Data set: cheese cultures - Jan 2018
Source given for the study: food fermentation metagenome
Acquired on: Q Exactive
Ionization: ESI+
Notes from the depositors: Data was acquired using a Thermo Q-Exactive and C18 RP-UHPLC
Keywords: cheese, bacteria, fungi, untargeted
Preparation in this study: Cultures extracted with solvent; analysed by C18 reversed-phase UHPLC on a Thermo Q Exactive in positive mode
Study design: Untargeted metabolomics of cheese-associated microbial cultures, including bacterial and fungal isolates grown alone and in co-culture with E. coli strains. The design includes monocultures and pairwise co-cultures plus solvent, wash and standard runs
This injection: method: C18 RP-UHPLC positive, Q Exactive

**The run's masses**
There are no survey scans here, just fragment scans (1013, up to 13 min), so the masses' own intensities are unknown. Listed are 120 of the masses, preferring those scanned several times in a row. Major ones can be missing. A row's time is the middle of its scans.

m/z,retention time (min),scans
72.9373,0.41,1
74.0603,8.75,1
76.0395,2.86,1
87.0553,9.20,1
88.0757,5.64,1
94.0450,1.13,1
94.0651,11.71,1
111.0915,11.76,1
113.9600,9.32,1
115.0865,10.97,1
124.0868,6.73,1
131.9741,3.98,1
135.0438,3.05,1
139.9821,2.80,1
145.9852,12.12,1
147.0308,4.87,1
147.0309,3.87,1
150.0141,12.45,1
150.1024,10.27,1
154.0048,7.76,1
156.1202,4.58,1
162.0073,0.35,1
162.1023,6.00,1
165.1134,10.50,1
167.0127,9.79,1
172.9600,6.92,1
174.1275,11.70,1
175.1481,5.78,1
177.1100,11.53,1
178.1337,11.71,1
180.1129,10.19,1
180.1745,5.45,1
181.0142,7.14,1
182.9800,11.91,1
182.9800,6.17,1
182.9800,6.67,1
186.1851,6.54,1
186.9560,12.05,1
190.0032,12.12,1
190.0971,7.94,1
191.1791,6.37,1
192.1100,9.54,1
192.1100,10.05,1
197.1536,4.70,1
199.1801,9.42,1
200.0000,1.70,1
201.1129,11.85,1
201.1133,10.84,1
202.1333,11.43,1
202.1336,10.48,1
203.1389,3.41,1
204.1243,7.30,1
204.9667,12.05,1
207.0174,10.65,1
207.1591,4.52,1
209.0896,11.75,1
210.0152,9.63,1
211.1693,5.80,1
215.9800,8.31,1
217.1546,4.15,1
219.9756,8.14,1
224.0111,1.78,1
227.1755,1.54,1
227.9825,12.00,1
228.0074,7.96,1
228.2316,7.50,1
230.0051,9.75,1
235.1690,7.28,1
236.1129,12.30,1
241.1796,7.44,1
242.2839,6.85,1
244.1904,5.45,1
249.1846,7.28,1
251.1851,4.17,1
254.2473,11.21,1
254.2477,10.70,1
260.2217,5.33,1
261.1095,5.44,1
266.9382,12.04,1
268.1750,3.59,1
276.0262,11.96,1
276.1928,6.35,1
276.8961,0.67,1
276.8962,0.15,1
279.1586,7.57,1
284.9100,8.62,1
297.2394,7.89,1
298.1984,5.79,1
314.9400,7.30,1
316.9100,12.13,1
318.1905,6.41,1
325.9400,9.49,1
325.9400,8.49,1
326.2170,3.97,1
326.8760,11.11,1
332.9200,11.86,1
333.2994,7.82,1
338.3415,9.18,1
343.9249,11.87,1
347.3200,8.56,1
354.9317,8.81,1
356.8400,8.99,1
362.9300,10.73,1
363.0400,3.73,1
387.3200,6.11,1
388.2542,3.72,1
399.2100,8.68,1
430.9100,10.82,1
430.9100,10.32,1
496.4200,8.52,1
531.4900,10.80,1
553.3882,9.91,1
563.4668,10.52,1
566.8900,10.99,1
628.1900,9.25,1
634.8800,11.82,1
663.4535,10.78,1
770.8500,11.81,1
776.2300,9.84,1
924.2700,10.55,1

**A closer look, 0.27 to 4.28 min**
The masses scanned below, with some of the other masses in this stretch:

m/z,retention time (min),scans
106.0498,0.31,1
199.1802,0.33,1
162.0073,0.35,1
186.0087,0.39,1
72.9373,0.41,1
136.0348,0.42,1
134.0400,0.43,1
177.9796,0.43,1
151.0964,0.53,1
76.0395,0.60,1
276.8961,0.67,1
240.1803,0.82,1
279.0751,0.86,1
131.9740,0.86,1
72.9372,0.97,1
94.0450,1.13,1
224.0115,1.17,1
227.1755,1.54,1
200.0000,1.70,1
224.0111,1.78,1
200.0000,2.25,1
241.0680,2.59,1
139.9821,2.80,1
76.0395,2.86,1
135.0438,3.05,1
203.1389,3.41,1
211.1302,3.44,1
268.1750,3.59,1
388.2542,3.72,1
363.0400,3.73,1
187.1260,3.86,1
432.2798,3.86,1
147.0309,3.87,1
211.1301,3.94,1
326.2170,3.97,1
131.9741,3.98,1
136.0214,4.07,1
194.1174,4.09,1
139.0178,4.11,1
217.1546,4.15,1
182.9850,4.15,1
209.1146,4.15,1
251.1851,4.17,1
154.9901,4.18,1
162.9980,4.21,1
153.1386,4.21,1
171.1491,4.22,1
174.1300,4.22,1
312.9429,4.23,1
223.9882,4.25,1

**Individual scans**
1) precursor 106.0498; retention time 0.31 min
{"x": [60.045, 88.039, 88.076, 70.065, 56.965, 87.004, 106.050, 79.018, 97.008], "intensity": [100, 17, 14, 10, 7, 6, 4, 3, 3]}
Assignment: [M+H]+ of C3H7NO3; a weak lead is SERINE, NC(CO)C(=O)O or something close to it. Confidence 0.64. Likely class: Carboxylic acids and derivatives.
Ranked candidates for C3H7NO3 [M+H]+: SERINE, NC(CO)C(=O)O (42%); something else (58%)
Annotated peaks: 60.045 C2H6NO+ (loss of CH2O2); 88.039 C3H6NO2+ (loss of H2O); 106.050 precursor

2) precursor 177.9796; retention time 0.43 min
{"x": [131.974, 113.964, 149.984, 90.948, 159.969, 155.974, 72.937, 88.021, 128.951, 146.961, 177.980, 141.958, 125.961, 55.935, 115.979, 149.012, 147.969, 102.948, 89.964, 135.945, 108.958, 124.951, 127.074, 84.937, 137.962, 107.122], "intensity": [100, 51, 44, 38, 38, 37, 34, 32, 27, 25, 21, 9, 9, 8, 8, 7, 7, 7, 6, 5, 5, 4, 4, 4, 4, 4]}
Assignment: Reads as inorganic or metal-containing ion. Confidence 0.80.

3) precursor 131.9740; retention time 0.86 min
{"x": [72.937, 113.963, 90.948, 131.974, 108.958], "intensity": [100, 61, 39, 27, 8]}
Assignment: Reads as inorganic or metal-containing ion. Confidence 0.80.

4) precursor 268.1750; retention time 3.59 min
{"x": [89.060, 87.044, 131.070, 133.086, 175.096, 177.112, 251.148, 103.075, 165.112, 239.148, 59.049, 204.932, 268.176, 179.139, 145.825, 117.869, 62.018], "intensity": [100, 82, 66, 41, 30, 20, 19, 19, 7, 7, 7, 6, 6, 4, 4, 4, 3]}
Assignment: Ion formula C11H26NO6+; adduct and structure open. Confidence 0.98.
Annotated peaks: 59.049 C3H7O+; 87.044 C4H7O2+; 89.060 C4H9O2+; 103.075 C5H11O2+; 131.070 C6H11O3+; 133.086 C6H13O3+; 165.112 C7H17O4+; 175.096 C8H15O4+; 177.112 C8H17O4+ (loss of C3H9NO2); 239.148 C10H23O6+ (loss of CH3N); 251.148 C11H23O6+ (loss of NH3); 268.176 precursor

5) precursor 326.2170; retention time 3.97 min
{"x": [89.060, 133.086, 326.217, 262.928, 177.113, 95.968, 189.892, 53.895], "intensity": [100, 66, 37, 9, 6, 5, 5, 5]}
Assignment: Ion C14H32NO7+, likely [M+NH4]+ of C14H28O7; structure open. Confidence 0.91.
Ranked candidates: 21-Crown-7, C1COCCOCCOCCOCCOCCOCCO1 as [M+NH4]+ (45%); C=COCCOCCOCCOCCOCCOCCO as [M+NH4]+ (12%); 2-methyl-1,3,6,9,12,15,18-heptaoxacycloicosane, CC1OCCOCCOCCOCCOCCOCCO1 as [M+NH4]+ (7%); NCCOCCOCCOCCOCCOCCOCCO as [M+H]+ (3%); something else (33%)
Annotated peaks: 89.060 C4H9O2+; 133.086 C6H13O3+; 326.217 precursor

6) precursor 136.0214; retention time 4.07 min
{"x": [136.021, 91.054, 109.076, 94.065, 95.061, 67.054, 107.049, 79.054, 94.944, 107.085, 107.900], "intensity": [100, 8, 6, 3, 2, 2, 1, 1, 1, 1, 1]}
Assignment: No confident formula. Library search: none.

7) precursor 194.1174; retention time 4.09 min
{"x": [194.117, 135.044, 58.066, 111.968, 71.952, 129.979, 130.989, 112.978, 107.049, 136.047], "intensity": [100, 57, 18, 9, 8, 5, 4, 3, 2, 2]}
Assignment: Ion C11H16NO2+, likely [M]+ of C11H16NO2; structure open. Confidence 0.81.
Ranked candidates for C11H16NO2 [M]+: (4-carboxyphenyl)methyl-trimethylazanium, C[N+](C)(C)Cc1ccc(C(=O)O)cc1 (48%); (3-carboxyphenyl)methyl-trimethylazanium, C[N+](C)(C)Cc1cccc(C(=O)O)c1 (3%); something else (49%)
Annotated peaks: 58.066 C3H8N+; 107.049 C7H7O+ (loss of C4H9NO); 135.044 C8H7O2+ (loss of C3H9N); 194.117 precursor

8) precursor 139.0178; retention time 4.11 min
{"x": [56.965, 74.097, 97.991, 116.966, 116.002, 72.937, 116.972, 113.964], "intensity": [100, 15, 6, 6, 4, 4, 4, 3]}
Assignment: Reads as inorganic or metal-containing ion. Confidence 0.80.

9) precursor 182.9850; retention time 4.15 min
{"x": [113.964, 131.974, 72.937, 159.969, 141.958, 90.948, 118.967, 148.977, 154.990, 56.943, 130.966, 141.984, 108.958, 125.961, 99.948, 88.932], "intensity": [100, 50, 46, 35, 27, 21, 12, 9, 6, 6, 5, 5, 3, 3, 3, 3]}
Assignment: Reads as inorganic or metal-containing ion. Confidence 0.80.

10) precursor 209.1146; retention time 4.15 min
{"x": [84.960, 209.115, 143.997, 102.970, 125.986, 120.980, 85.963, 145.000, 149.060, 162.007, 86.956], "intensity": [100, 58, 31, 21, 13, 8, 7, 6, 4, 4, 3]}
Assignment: Tentative composition C10H18NaO3+. This spectrum alone may not be enough to confirm it. Some main peaks are unassigned, so the spectrum may be mixed.

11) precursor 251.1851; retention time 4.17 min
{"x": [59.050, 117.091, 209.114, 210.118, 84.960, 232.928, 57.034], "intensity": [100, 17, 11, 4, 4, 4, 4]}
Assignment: [M+H]+ of C12H26O5; best candidate, uncertain: Tetrapropylene glycol, CC(O)COC(C)COC(C)COC(C)CO. Confidence 0.52. Likely class: Organooxygen compounds.
Ranked candidates for C12H26O5 [M+H]+: Tetrapropylene glycol, CC(O)COC(C)COC(C)COC(C)CO (52%); CC(O)COCC(C)OC(C)COCC(C)O (7%); 1-[2-[2-(2-hydroxypropoxy)propoxy]propoxy]propan-2-ol, CC(O)COCC(C)OCC(C)OCC(C)O (6%); 3-[3-[3-(3-hydroxypropoxy)propoxy]propoxy]propan-1-ol, OCCCOCCCOCCCOCCCO (4%); something else (31%)
Annotated peaks: 59.050 C3H7O+; 117.091 C6H13O2+

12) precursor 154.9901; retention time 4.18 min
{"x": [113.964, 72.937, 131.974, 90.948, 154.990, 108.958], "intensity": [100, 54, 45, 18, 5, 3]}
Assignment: Reads as inorganic or metal-containing ion. Confidence 0.80.

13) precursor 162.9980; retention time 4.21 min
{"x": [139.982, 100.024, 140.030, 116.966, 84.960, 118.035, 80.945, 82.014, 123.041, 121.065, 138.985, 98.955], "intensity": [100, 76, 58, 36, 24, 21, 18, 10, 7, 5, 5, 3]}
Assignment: Reads as inorganic or metal-containing ion. Confidence 0.80.

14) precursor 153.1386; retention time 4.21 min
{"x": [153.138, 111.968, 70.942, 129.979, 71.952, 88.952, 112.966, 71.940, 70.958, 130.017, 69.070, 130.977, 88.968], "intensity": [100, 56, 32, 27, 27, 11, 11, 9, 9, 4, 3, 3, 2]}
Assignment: Tentative composition C9H17N2+. Another ion of the same compound would help confirm this. Some main peaks are unassigned, so the spectrum may be mixed.

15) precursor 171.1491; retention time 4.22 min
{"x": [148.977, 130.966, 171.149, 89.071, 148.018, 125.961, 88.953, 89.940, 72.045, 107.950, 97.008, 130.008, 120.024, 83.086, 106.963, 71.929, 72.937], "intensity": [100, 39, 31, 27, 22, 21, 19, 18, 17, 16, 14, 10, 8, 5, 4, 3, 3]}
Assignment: Tentative composition C9H19N2O+. Some main peaks are unassigned, so the spectrum may be mixed.

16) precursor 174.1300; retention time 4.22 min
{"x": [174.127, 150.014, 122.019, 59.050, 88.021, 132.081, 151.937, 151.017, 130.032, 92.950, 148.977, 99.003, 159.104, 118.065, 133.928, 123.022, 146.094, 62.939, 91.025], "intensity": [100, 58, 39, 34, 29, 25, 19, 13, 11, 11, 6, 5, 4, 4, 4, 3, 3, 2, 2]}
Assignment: No confident formula. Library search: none.

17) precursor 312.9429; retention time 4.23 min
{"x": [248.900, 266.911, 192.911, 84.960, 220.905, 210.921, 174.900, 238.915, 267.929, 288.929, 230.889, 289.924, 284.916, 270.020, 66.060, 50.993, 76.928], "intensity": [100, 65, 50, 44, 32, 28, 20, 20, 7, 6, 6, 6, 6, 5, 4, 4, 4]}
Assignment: Reads as inorganic or metal-containing ion. Confidence 0.80.

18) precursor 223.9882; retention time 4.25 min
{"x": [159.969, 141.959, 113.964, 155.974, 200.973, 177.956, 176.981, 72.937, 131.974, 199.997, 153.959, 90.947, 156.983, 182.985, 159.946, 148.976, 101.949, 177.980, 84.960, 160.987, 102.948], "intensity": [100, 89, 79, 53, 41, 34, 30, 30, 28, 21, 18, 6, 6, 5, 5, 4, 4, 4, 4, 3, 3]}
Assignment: Reads as inorganic or metal-containing ion. Confidence 0.80.

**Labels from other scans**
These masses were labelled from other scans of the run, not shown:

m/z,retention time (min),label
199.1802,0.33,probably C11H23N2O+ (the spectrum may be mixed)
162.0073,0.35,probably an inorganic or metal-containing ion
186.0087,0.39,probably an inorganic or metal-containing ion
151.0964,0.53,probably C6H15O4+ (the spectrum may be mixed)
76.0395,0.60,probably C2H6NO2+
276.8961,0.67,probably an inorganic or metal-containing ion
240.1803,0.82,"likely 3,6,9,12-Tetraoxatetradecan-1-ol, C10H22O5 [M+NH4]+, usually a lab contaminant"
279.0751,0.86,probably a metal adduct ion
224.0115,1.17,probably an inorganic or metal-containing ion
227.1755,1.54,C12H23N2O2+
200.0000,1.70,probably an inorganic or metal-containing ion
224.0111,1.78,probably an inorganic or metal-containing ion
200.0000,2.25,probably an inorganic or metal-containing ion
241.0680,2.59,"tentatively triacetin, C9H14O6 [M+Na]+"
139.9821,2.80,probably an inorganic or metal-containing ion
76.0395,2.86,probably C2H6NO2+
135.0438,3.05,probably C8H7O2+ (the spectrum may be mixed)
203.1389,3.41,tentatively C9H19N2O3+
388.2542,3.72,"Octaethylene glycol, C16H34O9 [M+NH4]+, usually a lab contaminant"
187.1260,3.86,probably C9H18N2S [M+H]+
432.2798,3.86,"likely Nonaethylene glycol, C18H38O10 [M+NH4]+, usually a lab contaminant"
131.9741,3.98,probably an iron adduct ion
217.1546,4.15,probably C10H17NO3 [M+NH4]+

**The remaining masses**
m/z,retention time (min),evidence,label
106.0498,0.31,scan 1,"tentatively SERINE or an isomer, C3H7NO3 [M+H]+"
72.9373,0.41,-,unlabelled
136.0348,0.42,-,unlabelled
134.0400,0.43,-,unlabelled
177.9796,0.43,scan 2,probably an inorganic or metal-containing ion
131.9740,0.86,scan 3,probably an inorganic or metal-containing ion
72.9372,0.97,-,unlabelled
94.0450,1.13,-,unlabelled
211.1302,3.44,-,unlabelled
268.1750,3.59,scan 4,C11H26NO6+
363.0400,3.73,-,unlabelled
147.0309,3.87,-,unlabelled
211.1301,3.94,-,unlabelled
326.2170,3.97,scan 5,probably C14H28O7 [M+NH4]+
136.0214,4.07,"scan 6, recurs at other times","unlabelled (perhaps background, or a peak's tail)"
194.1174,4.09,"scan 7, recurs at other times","probably C11H16NO2 [M]+ (perhaps background, or a peak's tail)"
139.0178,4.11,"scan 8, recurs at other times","probably an inorganic or metal-containing ion (perhaps background, or a peak's tail)"
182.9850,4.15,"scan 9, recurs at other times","probably an inorganic or metal-containing ion (perhaps background, or a peak's tail)"
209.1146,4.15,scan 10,tentatively C10H18NaO3+ (the spectrum may be mixed)
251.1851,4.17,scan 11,"tentatively Tetrapropylene glycol, C12H26O5 [M+H]+, usually a lab contaminant"
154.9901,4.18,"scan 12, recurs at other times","probably an inorganic or metal-containing ion (perhaps background, or a peak's tail)"
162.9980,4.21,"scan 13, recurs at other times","probably an inorganic or metal-containing ion (perhaps background, or a peak's tail)"
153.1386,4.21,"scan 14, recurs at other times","tentatively C9H17N2+ (the spectrum may be mixed) (perhaps background, or a peak's tail)"
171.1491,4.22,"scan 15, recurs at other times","tentatively C9H19N2O+ (the spectrum may be mixed) (perhaps background, or a peak's tail)"
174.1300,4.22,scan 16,unlabelled
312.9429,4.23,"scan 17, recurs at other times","probably an inorganic or metal-containing ion (perhaps background, or a peak's tail)"
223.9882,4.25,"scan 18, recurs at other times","probably an inorganic or metal-containing ion (perhaps background, or a peak's tail)"